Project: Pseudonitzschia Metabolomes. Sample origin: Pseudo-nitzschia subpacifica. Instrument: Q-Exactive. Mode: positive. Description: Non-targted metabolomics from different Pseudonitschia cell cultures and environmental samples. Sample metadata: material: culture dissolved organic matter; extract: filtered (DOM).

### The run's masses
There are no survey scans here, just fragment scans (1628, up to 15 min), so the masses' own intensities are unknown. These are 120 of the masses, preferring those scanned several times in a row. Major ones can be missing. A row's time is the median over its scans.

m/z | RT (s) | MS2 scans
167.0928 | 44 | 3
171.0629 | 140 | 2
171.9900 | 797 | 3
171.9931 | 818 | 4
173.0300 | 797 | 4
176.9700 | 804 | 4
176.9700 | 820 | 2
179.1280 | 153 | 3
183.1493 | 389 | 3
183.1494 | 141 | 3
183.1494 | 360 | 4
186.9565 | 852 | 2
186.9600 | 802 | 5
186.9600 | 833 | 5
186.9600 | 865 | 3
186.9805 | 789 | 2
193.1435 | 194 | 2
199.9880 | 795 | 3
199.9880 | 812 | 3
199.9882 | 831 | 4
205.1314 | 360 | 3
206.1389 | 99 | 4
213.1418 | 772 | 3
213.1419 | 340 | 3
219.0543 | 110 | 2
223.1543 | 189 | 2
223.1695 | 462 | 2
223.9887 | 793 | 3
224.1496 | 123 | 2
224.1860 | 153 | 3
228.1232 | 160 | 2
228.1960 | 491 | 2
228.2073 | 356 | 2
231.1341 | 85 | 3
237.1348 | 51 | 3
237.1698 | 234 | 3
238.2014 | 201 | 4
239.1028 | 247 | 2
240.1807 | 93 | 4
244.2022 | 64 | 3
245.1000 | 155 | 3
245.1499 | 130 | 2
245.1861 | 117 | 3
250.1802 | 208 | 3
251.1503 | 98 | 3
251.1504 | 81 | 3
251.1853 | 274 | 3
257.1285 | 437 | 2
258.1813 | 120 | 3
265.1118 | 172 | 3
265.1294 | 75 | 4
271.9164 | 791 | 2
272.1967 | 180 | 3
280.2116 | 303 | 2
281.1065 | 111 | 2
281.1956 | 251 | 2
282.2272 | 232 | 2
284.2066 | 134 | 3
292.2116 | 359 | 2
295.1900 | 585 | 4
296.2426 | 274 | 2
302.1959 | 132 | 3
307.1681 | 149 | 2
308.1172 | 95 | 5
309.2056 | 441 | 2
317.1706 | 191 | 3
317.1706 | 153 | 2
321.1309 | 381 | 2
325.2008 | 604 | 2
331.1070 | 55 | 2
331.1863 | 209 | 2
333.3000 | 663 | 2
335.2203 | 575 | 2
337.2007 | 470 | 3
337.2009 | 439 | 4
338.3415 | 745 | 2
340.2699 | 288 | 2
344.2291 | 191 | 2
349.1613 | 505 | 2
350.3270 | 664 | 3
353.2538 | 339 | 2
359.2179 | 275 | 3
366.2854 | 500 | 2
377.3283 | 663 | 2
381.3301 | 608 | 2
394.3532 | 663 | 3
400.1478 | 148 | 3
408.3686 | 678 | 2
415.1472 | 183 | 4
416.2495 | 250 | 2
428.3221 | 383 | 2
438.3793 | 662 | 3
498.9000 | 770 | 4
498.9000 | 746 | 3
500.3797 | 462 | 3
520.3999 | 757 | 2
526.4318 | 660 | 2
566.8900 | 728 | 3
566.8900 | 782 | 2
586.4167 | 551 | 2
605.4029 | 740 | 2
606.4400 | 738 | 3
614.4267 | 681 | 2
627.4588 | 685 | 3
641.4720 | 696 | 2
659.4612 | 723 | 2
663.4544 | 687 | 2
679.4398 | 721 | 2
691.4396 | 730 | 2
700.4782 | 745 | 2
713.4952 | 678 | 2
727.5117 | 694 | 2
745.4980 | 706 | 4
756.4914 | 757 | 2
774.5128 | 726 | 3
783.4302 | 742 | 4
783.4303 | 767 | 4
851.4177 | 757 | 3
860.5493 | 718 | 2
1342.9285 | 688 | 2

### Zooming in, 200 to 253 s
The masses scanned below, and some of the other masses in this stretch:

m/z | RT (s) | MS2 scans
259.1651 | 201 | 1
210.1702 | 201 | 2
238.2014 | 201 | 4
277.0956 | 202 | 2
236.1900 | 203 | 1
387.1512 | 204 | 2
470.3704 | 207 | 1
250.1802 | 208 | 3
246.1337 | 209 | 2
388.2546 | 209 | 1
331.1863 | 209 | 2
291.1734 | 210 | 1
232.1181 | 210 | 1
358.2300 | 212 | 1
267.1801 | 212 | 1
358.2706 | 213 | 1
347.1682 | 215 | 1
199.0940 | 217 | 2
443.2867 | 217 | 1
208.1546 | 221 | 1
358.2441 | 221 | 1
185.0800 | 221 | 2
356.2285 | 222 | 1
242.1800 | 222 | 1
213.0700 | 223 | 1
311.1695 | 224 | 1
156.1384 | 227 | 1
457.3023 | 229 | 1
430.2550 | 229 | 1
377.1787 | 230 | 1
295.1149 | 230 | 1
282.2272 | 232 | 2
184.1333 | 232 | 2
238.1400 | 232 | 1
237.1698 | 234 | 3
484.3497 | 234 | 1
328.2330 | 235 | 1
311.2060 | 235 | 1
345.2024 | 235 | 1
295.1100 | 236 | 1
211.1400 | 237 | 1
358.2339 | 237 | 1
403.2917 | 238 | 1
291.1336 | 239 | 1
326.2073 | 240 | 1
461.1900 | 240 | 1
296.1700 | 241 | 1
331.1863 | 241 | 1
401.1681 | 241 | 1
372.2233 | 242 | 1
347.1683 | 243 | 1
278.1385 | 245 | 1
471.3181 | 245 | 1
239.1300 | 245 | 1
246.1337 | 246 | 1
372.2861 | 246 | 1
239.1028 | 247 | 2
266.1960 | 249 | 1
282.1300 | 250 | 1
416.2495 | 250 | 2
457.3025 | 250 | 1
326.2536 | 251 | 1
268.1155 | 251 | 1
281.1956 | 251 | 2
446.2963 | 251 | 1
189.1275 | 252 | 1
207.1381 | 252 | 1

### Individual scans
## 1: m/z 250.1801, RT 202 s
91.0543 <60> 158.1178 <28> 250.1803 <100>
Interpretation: Likely formula C15H24NO2 ([M]+, ion C15H24NO2+). Estimated probability 0.91.
Ranked candidates: C[N+](C)(CCCCCC(=O)O)Cc1ccccc1 as [M]+ (in silico): 0.21; 8-(benzylamino)octanoic acid, O=C(O)CCCCCCCNCc1ccccc1 as [M+H]+: 0.03; something else: 0.76
Peak formulas, by exact mass: m/z 250.1803 C15H24NO2+ (precursor); m/z 158.1178 C8H16NO2+; m/z 91.0543 C7H7+

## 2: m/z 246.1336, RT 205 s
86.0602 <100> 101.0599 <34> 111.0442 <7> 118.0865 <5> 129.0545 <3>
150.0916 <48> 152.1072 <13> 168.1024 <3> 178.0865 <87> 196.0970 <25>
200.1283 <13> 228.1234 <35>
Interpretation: Likely formula C11H19NO5 ([M+H]+, ion C11H20NO5+). Estimated probability 0.99.
Ranked candidates for C11H19NO5 [M+H]+: 6-[(4-methoxy-4-oxobutyl)amino]-6-oxohexanoic acid, COC(=O)CCCNC(=O)CCCCC(=O)O: 0.17; something else: 0.83
Peak formulas, by exact mass: m/z 228.1234 C11H18NO4+; m/z 200.1283 C10H18NO3+; m/z 196.0970 C10H14NO3+; m/z 178.0865 C10H12NO2+; m/z 152.1072 C9H14NO+; m/z 150.0916 C9H12NO+; m/z 118.0865 C5H12NO2+; m/z 111.0442 C6H7O2+; m/z 101.0599 C5H9O2+; m/z 86.0602 C4H8NO+

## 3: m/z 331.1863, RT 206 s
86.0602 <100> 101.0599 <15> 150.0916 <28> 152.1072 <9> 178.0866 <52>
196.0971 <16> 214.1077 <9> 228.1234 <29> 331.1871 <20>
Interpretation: Likely formula C15H26N2O6 ([M+H]+, ion C15H27N2O6+). Estimated probability 0.99. Likely class: Carboxylic acids and derivatives.
Ranked candidates for C15H26N2O6 [M+H]+: O=C(O)CCCNC(=O)CCCCCC(=O)NCCCC(=O)O: 0.10; something else: 0.90
Peak formulas, by exact mass: m/z 331.1871 C15H27N2O6+ (precursor); m/z 228.1234 C11H18NO4+; m/z 214.1077 C10H16NO4+; m/z 196.0971 C10H14NO3+; m/z 178.0866 C10H12NO2+; m/z 152.1072 C9H14NO+; m/z 150.0916 C9H12NO+; m/z 101.0599 C5H9O2+; m/z 86.0602 C4H8NO+

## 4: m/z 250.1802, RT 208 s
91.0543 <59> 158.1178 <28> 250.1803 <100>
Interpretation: Likely formula C15H24NO2 ([M]+, ion C15H24NO2+). Estimated probability 0.91.
Ranked candidates: C[N+](C)(CCCCCC(=O)O)Cc1ccccc1 as [M]+ (in silico): 0.21; 8-(benzylamino)octanoic acid, O=C(O)CCCCCCCNCc1ccccc1 as [M+H]+: 0.03; something else: 0.76
Peak formulas, by exact mass: m/z 250.1803 C15H24NO2+ (precursor); m/z 158.1178 C8H16NO2+; m/z 91.0543 C7H7+

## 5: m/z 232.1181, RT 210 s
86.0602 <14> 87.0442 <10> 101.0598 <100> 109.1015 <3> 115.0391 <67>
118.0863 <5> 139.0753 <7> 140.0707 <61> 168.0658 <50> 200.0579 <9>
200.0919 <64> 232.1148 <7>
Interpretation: Likely formula C10H17NO5 ([M+H]+, ion C10H18NO5+). Estimated probability 0.95. Likely class: Carboxylic acids and derivatives.
Peak formulas, by exact mass: m/z 200.0919 C9H14NO4+; m/z 168.0658 C8H10NO3+; m/z 140.0707 C7H10NO2+; m/z 139.0753 C8H11O2+; m/z 118.0863 C5H12NO2+; m/z 115.0391 C5H7O3+; m/z 101.0598 C5H9O2+; m/z 87.0442 C4H7O2+; m/z 86.0602 C4H8NO+

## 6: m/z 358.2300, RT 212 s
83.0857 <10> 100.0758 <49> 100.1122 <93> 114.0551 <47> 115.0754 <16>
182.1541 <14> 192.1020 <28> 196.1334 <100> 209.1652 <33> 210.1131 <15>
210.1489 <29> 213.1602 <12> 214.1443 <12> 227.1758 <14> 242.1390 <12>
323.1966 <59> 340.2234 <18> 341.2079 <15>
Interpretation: By mass alone: 115.0754 C6H11O2+, 114.0551 C5H8NO2+, 100.1122 C6H14N+, 100.0758 C5H10NO+, 83.0857 C6H11+. Formula: undetermined. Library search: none.

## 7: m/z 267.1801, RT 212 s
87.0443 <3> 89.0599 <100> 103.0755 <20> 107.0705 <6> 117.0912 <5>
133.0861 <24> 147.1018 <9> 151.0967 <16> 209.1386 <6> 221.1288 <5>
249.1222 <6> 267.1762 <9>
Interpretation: Likely formula C12H26O6 ([M+H]+, ion C12H27O6+). Estimated probability 0.92.
Ranked candidates for C12H26O6 [M+H]+: CC(CO)OCC(C)OCCOCCOCCO (in silico): 0.08; CC(CO)OC(C)COCCOCCOCCO (in silico): 0.04; CC(O)COC(C)COCCOCCOCCO (in silico): 0.03; something else: 0.85
Peak formulas, by exact mass: m/z 209.1386 C9H21O5+; m/z 151.0967 C6H15O4+; m/z 147.1018 C7H15O3+; m/z 133.0861 C6H13O3+; m/z 117.0912 C6H13O2+; m/z 107.0705 C4H11O3+; m/z 103.0755 C5H11O2+; m/z 89.0599 C4H9O2+

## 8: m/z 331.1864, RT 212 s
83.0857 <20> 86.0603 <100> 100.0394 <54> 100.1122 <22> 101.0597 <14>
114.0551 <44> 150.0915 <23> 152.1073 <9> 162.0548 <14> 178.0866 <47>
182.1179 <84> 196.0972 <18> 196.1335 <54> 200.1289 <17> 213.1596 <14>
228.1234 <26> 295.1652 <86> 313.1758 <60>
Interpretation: Likely formula C15H26N2O6 ([M+H]+, ion C15H27N2O6+). Estimated probability 0.96.
Ranked candidates for C15H26N2O6 [M+H]+: O=C(O)CCCC(=O)NCCCCCCNC(=O)CCC(=O)O (in silico): 0.09; O=C(O)CCCC(=O)NCCCCCNC(=O)CCCC(=O)O: 0.05; something else: 0.86
Peak formulas, by exact mass: m/z 313.1758 C15H25N2O5+; m/z 295.1652 C15H23N2O4+; m/z 228.1234 C11H18NO4+; m/z 213.1596 C11H21N2O2+; m/z 200.1289 C10H18NO3+; m/z 196.1335 C11H18NO2+; m/z 196.0972 C10H14NO3+; m/z 182.1179 C10H16NO2+; m/z 178.0866 C10H12NO2+; m/z 162.0548 C9H8NO2+; m/z 152.1073 C9H14NO+; m/z 150.0915 C9H12NO+; m/z 114.0551 C5H8NO2+; m/z 101.0597 C5H9O2+; m/z 100.1122 C6H14N+; m/z 100.0394 C4H6NO2+; m/z 86.0603 C4H8NO+; m/z 83.0857 C6H11+

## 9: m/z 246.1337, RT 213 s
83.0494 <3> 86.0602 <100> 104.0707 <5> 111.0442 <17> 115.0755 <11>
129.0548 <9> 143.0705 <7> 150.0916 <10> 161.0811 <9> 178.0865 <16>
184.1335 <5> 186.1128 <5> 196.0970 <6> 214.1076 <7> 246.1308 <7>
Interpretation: Likely formula C11H19NO5 ([M+H]+, ion C11H20NO5+). Estimated probability 0.99.
Ranked candidates for C11H19NO5 [M+H]+: O=C(O)CCCCCC(=O)NCCCC(=O)O (in silico): 0.20; something else: 0.80
Peak formulas, by exact mass: m/z 214.1076 C10H16NO4+; m/z 196.0970 C10H14NO3+; m/z 186.1128 C9H16NO3+; m/z 184.1335 C10H18NO2+; m/z 178.0865 C10H12NO2+; m/z 161.0811 C7H13O4+; m/z 150.0916 C9H12NO+; m/z 143.0705 C7H11O3+; m/z 129.0548 C6H9O3+; m/z 115.0755 C6H11O2+; m/z 111.0442 C6H7O2+; m/z 104.0707 C4H10NO2+; m/z 86.0602 C4H8NO+

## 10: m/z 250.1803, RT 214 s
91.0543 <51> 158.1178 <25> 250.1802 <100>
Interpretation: Likely formula C15H23NO2 ([M+H]+, ion C15H24NO2+). Estimated probability 0.93.
Peak formulas, by exact mass: m/z 250.1802 C15H24NO2+ (precursor); m/z 158.1178 C8H16NO2+; m/z 91.0543 C7H7+

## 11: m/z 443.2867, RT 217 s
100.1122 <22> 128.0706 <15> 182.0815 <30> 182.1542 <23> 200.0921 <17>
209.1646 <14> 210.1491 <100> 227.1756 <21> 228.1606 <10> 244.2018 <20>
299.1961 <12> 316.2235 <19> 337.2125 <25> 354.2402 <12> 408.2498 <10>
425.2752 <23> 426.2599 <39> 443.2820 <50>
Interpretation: Likely formula C21H38N4O6 ([M+H]+, ion C21H39N4O6+). Estimated probability 0.88.
Peak formulas, by exact mass: m/z 443.2820 C21H39N4O6+ (precursor); m/z 426.2599 C21H36N3O6+; m/z 425.2752 C21H37N4O5+; m/z 408.2498 C21H34N3O5+; m/z 337.2125 C18H29N2O4+; m/z 316.2235 C15H30N3O4+; m/z 299.1961 C15H27N2O4+; m/z 244.2018 C12H26N3O2+; m/z 228.1606 C12H22NO3+; m/z 227.1756 C12H23N2O2+; m/z 210.1491 C12H20NO2+; m/z 209.1646 C12H21N2O+; m/z 200.0921 C9H14NO4+; m/z 182.1542 C11H20NO+; m/z 182.0815 C9H12NO3+; m/z 128.0706 C6H10NO2+; m/z 100.1122 C6H14N+

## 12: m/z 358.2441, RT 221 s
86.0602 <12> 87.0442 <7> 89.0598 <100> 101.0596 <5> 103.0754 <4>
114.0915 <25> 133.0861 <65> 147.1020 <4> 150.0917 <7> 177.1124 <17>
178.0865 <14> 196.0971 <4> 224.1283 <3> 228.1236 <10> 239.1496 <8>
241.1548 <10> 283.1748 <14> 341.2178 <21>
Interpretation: The ion is C15H36NO8+. Estimated probability 1.00.
Peak formulas, by exact mass: m/z 341.2178 C15H33O8+; m/z 283.1748 C12H27O7+; m/z 239.1496 C10H23O6+; m/z 196.0971 C10H14NO3+; m/z 178.0865 C10H12NO2+; m/z 177.1124 C8H17O4+; m/z 150.0917 C9H12NO+; m/z 147.1020 C7H15O3+; m/z 133.0861 C6H13O3+; m/z 103.0754 C5H11O2+; m/z 101.0596 C5H9O2+; m/z 89.0598 C4H9O2+; m/z 87.0442 C4H7O2+

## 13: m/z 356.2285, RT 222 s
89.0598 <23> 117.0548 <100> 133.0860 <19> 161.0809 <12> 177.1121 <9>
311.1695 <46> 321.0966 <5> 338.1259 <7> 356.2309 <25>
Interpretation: Likely formula C15H30O8 ([M+NH4]+, ion C15H34NO8+). Estimated probability 0.93.
Peak formulas, by exact mass: m/z 356.2309 C15H34NO8+ (precursor); m/z 311.1695 C13H27O8+; m/z 177.1121 C8H17O4+; m/z 161.0809 C7H13O4+; m/z 133.0860 C6H13O3+; m/z 117.0548 C5H9O3+; m/z 89.0598 C4H9O2+

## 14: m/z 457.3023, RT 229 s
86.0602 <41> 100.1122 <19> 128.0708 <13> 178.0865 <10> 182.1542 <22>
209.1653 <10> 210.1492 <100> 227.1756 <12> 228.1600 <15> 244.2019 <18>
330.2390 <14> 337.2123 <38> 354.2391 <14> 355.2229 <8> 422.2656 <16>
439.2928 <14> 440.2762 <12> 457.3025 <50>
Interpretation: Likely formula C22H40N4O6 ([M+H]+, ion C22H41N4O6+). Estimated probability 0.98. Likely class: Carboxylic acids and derivatives.
Ranked candidates for C22H40N4O6 [M+H]+: NC(=O)CCCCC(=O)NCCCCCCNC(=O)CCCCC(=O)NCCCC(=O)O (in silico): 0.16; something else: 0.84
Peak formulas, by exact mass: m/z 457.3025 C22H41N4O6+ (precursor); m/z 440.2762 C22H38N3O6+; m/z 439.2928 C22H39N4O5+; m/z 422.2656 C22H36N3O5+; m/z 355.2229 C18H31N2O5+; m/z 354.2391 C18H32N3O4+; m/z 337.2123 C18H29N2O4+; m/z 330.2390 C16H32N3O4+; m/z 244.2019 C12H26N3O2+; m/z 228.1600 C12H22NO3+; m/z 227.1756 C12H23N2O2+; m/z 210.1492 C12H20NO2+; m/z 209.1653 C12H21N2O+; m/z 182.1542 C11H20NO+; m/z 178.0865 C10H12NO2+; m/z 128.0708 C6H10NO2+; m/z 100.1122 C6H14N+; m/z 86.0602 C4H8NO+

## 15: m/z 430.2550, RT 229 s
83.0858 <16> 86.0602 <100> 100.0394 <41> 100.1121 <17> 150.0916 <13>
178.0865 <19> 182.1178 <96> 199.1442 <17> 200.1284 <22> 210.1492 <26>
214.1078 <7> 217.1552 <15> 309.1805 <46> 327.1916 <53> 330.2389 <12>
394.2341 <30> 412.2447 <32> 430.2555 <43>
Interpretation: Likely formula C20H35N3O7 ([M+H]+, ion C20H36N3O7+). Estimated probability 0.99. Likely class: Carboxylic acids and derivatives.
Ranked candidates for C20H35N3O7 [M+H]+: O=C(O)CCCNC(=O)CCCCC(=O)NCCCCCCNC(=O)CCC(=O)O (in silico): 0.17; something else: 0.83
Peak formulas, by exact mass: m/z 430.2555 C20H36N3O7+ (precursor); m/z 412.2447 C20H34N3O6+; m/z 394.2341 C20H32N3O5+; m/z 330.2389 C16H32N3O4+; m/z 327.1916 C16H27N2O5+; m/z 309.1805 C16H25N2O4+; m/z 217.1552 C10H21N2O3+; m/z 214.1078 C10H16NO4+; m/z 210.1492 C12H20NO2+; m/z 200.1284 C10H18NO3+; m/z 199.1442 C10H19N2O2+; m/z 182.1178 C10H16NO2+; m/z 178.0865 C10H12NO2+; m/z 150.0916 C9H12NO+; m/z 100.1121 C6H14N+; m/z 100.0394 C4H6NO2+; m/z 86.0602 C4H8NO+; m/z 83.0858 C6H11+

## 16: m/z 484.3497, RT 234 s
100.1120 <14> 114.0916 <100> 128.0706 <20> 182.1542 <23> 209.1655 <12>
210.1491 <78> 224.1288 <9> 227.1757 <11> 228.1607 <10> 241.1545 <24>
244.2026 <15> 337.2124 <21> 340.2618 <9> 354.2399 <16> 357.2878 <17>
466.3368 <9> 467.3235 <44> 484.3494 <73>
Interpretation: Likely formula C24H45N5O5 ([M+H]+, ion C24H46N5O5+). Estimated probability 0.98.
Peak formulas, by exact mass: m/z 484.3494 C24H46N5O5+ (precursor); m/z 467.3235 C24H43N4O5+; m/z 354.2399 C18H32N3O4+; m/z 337.2124 C18H29N2O4+; m/z 244.2026 C12H26N3O2+; m/z 241.1545 C12H21N2O3+; m/z 227.1757 C12H23N2O2+; m/z 224.1288 C12H18NO3+; m/z 210.1491 C12H20NO2+; m/z 209.1655 C12H21N2O+; m/z 182.1542 C11H20NO+; m/z 128.0706 C6H10NO2+; m/z 114.0916 C6H12NO+; m/z 100.1120 C6H14N+

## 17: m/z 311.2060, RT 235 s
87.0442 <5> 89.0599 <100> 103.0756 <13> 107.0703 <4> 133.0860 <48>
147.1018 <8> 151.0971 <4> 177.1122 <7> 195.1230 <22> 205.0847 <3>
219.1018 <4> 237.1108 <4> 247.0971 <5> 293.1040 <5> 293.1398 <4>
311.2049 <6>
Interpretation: Likely formula C14H30O7 ([M+H]+, ion C14H31O7+). Estimated probability 0.98.
Peak formulas, by exact mass: m/z 311.2049 C14H31O7+ (precursor); m/z 195.1230 C8H19O5+; m/z 177.1122 C8H17O4+; m/z 151.0971 C6H15O4+; m/z 147.1018 C7H15O3+; m/z 133.0860 C6H13O3+; m/z 107.0703 C4H11O3+; m/z 103.0756 C5H11O2+; m/z 89.0599 C4H9O2+; m/z 87.0442 C4H7O2+

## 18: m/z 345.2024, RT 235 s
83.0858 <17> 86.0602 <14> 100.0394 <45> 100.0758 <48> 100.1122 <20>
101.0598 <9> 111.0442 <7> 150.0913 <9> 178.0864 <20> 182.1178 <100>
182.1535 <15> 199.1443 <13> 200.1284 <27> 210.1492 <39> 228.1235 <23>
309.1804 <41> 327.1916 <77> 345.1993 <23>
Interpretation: Likely formula C16H28N2O6 ([M+H]+, ion C16H29N2O6+). Estimated probability 0.99.
Peak formulas, by exact mass: m/z 345.1993 C16H29N2O6+ (precursor); m/z 327.1916 C16H27N2O5+; m/z 309.1804 C16H25N2O4+; m/z 228.1235 C11H18NO4+; m/z 210.1492 C12H20NO2+; m/z 200.1284 C10H18NO3+; m/z 199.1443 C10H19N2O2+; m/z 182.1535 C11H20NO+; m/z 182.1178 C10H16NO2+; m/z 178.0864 C10H12NO2+; m/z 150.0913 C9H12NO+; m/z 111.0442 C6H7O2+; m/z 101.0598 C5H9O2+; m/z 100.1122 C6H14N+; m/z 100.0758 C5H10NO+; m/z 100.0394 C4H6NO2+; m/z 86.0602 C4H8NO+; m/z 83.0858 C6H11+

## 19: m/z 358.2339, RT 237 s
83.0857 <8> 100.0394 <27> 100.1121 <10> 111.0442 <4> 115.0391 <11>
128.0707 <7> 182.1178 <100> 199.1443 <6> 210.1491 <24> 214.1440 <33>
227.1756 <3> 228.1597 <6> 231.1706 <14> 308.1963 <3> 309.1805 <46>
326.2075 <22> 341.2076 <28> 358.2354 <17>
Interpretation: The ion is C17H32N3O5+. Estimated probability 1.00.
Peak formulas, by exact mass: m/z 358.2354 C17H32N3O5+ (precursor); m/z 341.2076 C17H29N2O5+; m/z 326.2075 C16H28N3O4+; m/z 309.1805 C16H25N2O4+; m/z 231.1706 C11H23N2O3+; m/z 228.1597 C12H22NO3+; m/z 214.1440 C11H20NO3+; m/z 210.1491 C12H20NO2+; m/z 199.1443 C10H19N2O2+; m/z 182.1178 C10H16NO2+; m/z 128.0707 C6H10NO2+; m/z 115.0391 C5H7O3+; m/z 100.1121 C6H14N+; m/z 100.0394 C4H6NO2+; m/z 83.0857 C6H11+

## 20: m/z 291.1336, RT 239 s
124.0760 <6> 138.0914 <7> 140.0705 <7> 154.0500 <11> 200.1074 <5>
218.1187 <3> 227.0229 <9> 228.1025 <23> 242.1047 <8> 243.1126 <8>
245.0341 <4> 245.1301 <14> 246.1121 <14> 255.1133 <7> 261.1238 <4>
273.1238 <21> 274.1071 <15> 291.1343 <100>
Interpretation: Likely formula C15H18N2O4 ([M+H]+, ion C15H19N2O4+). Estimated probability 0.79.
Peak formulas, by exact mass: m/z 291.1343 C15H19N2O4+ (precursor); m/z 274.1071 C15H16NO4+; m/z 273.1238 C15H17N2O3+; m/z 261.1238 C14H17N2O3+; m/z 255.1133 C15H15N2O2+; m/z 246.1121 C14H16NO3+; m/z 243.1126 C14H15N2O2+; m/z 242.1047 C14H14N2O2+•; m/z 228.1025 C14H14NO2+; m/z 218.1187 C13H16NO2+; m/z 200.1074 C13H14NO+; m/z 154.0500 C7H8NO3+; m/z 140.0705 C7H10NO2+; m/z 138.0914 C8H12NO+; m/z 124.0760 C7H10NO+

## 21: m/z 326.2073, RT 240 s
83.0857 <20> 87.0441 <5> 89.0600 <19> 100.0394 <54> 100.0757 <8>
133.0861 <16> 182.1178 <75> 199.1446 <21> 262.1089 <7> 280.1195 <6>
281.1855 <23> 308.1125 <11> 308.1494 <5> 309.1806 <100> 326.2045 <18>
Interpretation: The ion is C16H28N3O4+. Estimated probability 0.98.
Peak formulas, by exact mass: m/z 326.2045 C16H28N3O4+ (precursor); m/z 309.1806 C16H25N2O4+; m/z 281.1855 C15H25N2O3+; m/z 199.1446 C10H19N2O2+; m/z 182.1178 C10H16NO2+; m/z 100.0757 C5H10NO+; m/z 100.0394 C4H6NO2+; m/z 87.0441 C4H7O2+; m/z 83.0857 C6H11+

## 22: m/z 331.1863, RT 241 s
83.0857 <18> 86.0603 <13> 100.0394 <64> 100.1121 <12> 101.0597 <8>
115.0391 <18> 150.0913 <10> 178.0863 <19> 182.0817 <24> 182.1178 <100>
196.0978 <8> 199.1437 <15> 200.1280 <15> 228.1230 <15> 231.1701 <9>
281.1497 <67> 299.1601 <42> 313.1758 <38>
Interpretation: Likely formula C15H26N2O6 ([M+H]+, ion C15H27N2O6+). Estimated probability 0.99.
Peak formulas, by exact mass: m/z 313.1758 C15H25N2O5+; m/z 299.1601 C14H23N2O5+; m/z 281.1497 C14H21N2O4+; m/z 231.1701 C11H23N2O3+; m/z 228.1230 C11H18NO4+; m/z 200.1280 C10H18NO3+; m/z 199.1437 C10H19N2O2+; m/z 196.0978 C10H14NO3+; m/z 182.1178 C10H16NO2+; m/z 182.0817 C9H12NO3+; m/z 178.0863 C10H12NO2+; m/z 150.0913 C9H12NO+; m/z 115.0391 C5H7O3+; m/z 101.0597 C5H9O2+; m/z 100.1121 C6H14N+; m/z 100.0394 C4H6NO2+; m/z 86.0603 C4H8NO+; m/z 83.0857 C6H11+

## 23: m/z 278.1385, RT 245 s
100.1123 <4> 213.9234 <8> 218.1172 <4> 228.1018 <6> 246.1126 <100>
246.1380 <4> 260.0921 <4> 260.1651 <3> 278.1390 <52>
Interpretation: Likely formula C15H19NO4 ([M+H]+, ion C15H20NO4+). Estimated probability 0.85.
Peak formulas, by exact mass: m/z 278.1390 C15H20NO4+ (precursor); m/z 246.1126 C14H16NO3+; m/z 228.1018 C14H14NO2+

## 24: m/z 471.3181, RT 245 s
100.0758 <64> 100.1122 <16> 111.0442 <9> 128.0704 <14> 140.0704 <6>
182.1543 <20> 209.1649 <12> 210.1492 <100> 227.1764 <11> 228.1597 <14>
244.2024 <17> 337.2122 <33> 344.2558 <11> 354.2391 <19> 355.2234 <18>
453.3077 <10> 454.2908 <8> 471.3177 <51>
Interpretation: Likely formula C23H42N4O6 ([M+H]+, ion C23H43N4O6+). Estimated probability 0.87.
Peak formulas, by exact mass: m/z 471.3177 C23H43N4O6+ (precursor); m/z 454.2908 C23H40N3O6+; m/z 453.3077 C23H41N4O5+; m/z 355.2234 C18H31N2O5+; m/z 354.2391 C18H32N3O4+; m/z 337.2122 C18H29N2O4+; m/z 244.2024 C12H26N3O2+; m/z 228.1597 C12H22NO3+; m/z 227.1764 C12H23N2O2+; m/z 210.1492 C12H20NO2+; m/z 209.1649 C12H21N2O+; m/z 182.1543 C11H20NO+; m/z 140.0704 C7H10NO2+; m/z 128.0704 C6H10NO2+; m/z 111.0442 C6H7O2+; m/z 100.1122 C6H14N+; m/z 100.0758 C5H10NO+

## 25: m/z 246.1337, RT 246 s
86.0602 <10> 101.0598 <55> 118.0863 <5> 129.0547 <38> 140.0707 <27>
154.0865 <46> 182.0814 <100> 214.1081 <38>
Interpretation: Likely formula C11H19NO5 ([M+H]+, ion C11H20NO5+). Estimated probability 0.87.
Peak formulas, by exact mass: m/z 214.1081 C10H16NO4+; m/z 182.0814 C9H12NO3+; m/z 154.0865 C8H12NO2+; m/z 140.0707 C7H10NO2+; m/z 129.0547 C6H9O3+; m/z 118.0863 C5H12NO2+; m/z 101.0598 C5H9O2+; m/z 86.0602 C4H8NO+

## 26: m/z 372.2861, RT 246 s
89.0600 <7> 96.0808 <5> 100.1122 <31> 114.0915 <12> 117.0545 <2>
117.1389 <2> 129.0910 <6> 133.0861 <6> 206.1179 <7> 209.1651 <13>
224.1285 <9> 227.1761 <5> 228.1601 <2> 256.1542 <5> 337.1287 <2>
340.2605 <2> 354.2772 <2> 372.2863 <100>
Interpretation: Likely formula C19H37N3O4 ([M+H]+, ion C19H38N3O4+). Estimated probability 0.98. Likely class: Fatty Acyls.
Peak formulas, by exact mass: m/z 372.2863 C19H38N3O4+ (precursor); m/z 340.2605 C18H34N3O3+; m/z 256.1542 C13H22NO4+; m/z 228.1601 C12H22NO3+; m/z 227.1761 C12H23N2O2+; m/z 209.1651 C12H21N2O+; m/z 129.0910 C7H13O2+; m/z 117.1389 C6H17N2+; m/z 117.0545 C5H9O3+; m/z 114.0915 C6H12NO+; m/z 100.1122 C6H14N+; m/z 96.0808 C6H10N+

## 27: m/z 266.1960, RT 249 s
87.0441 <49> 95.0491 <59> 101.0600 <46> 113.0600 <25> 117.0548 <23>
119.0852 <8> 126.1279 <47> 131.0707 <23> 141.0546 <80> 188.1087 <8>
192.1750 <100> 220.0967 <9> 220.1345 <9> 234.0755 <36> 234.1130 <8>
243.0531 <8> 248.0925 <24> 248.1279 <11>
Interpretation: Formula: undetermined. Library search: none.

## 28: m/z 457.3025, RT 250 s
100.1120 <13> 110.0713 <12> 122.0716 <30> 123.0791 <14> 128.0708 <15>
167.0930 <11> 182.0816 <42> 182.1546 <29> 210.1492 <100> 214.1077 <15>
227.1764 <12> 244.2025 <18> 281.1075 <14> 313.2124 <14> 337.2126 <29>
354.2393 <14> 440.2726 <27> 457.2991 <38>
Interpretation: The ion is C22H41N4O6+. Estimated probability 0.99.
Peak formulas, by exact mass: m/z 457.2991 C22H41N4O6+ (precursor); m/z 354.2393 C18H32N3O4+; m/z 337.2126 C18H29N2O4+; m/z 313.2124 C16H29N2O4+; m/z 244.2025 C12H26N3O2+; m/z 227.1764 C12H23N2O2+; m/z 214.1077 C10H16NO4+; m/z 210.1492 C12H20NO2+; m/z 182.1546 C11H20NO+; m/z 182.0816 C9H12NO3+; m/z 167.0930 C7H11N4O+; m/z 128.0708 C6H10NO2+; m/z 123.0791 C6H9N3+•; m/z 122.0716 C6H8N3+; m/z 110.0713 C5H8N3+; m/z 100.1120 C6H14N+

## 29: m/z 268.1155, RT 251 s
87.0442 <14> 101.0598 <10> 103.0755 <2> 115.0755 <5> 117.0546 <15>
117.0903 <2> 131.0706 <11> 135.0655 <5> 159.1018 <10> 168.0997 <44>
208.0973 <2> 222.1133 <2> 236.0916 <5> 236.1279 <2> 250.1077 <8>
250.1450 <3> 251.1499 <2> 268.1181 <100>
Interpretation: Elutes with scan 25, and together they fit one molecule, C11H19NO5, as [M+H]+ there and [M+Na]+ here. Going by this scan only: By mass alone: 159.1018 C8H15O3+, 135.0655 C5H11O4+, 131.0706 C6H11O3+, 117.0546 C5H9O3+, 115.0755 C6H11O2+, 101.0598 C5H9O2+, 87.0442 C4H7O2+. Candidate ion formulas, none certain: C11H19NNaO5+, score 0.44. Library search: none.

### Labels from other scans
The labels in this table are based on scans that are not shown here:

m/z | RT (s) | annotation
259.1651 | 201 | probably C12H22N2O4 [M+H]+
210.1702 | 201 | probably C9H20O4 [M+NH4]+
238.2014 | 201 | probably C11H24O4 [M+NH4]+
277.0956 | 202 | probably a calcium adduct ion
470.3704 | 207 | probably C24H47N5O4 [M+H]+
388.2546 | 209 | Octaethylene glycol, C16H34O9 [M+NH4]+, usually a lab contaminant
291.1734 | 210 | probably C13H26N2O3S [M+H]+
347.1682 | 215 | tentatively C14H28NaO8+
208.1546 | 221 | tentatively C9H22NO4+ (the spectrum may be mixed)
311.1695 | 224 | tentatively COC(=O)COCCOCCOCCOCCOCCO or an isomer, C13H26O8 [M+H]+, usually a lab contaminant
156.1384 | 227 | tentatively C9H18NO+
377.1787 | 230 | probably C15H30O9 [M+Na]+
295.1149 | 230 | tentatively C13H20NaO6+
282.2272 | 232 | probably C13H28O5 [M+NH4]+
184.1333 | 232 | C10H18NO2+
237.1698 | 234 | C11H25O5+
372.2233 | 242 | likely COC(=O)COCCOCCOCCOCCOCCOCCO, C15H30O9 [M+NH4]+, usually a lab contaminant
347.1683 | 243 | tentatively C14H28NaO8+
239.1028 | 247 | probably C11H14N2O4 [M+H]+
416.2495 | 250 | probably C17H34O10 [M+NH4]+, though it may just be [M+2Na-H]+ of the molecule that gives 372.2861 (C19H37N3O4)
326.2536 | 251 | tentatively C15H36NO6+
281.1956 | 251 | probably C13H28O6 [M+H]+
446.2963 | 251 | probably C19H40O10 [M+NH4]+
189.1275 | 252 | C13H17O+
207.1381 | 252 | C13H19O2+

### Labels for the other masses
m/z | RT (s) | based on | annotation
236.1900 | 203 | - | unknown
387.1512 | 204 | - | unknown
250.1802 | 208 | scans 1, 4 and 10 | probably C15H24NO2 [M]+
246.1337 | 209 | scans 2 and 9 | probably C11H19NO5 [M+H]+
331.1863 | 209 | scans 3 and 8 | probably C15H26N2O6 [M+H]+
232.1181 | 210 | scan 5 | probably C10H17NO5 [M+H]+
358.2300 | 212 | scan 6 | unknown
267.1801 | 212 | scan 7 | probably C12H26O6 [M+H]+
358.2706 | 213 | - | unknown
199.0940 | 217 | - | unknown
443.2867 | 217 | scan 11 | probably C21H38N4O6 [M+H]+
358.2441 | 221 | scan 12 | C15H36NO8+
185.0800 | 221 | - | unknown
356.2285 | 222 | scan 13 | probably C15H30O8 [M+NH4]+
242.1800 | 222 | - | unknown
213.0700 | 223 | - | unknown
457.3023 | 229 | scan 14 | probably C22H40N4O6 [M+H]+
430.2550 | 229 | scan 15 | probably C20H35N3O7 [M+H]+
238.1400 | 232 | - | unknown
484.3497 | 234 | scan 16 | probably C24H45N5O5 [M+H]+
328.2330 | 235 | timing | probably [M+NH4]+ of the molecule that gives 311.2060 (C14H30O7)
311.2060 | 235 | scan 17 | probably C14H30O7 [M+H]+
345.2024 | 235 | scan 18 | probably C16H28N2O6 [M+H]+
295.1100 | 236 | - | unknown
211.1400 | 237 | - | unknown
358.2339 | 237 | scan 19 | C17H32N3O5+
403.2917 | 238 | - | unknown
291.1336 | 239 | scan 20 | probably C15H18N2O4 [M+H]+
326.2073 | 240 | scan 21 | C16H28N3O4+
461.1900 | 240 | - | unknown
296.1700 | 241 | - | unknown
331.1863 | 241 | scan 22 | probably C15H26N2O6 [M+H]+
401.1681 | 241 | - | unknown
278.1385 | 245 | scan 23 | probably C15H19NO4 [M+H]+
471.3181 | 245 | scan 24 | probably C23H42N4O6 [M+H]+
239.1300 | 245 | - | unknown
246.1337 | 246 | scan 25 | probably C11H19NO5 [M+H]+
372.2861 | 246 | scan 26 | probably C19H37N3O4 [M+H]+
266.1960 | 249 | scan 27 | unknown
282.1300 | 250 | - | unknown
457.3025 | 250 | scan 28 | C22H41N4O6+
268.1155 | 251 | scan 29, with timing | probably [M+Na]+ of the molecule that gives 246.1337 (C11H19NO5)

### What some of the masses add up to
- At 235 s, 2 masses probably come from one molecule, C14H30O7: 311.2060 [M+H]+ and 328.2330 [M+NH4]+.
- At 246 s, 2 masses probably come from one molecule, C11H19NO5: 246.1337 [M+H]+ and 268.1155 [M+Na]+.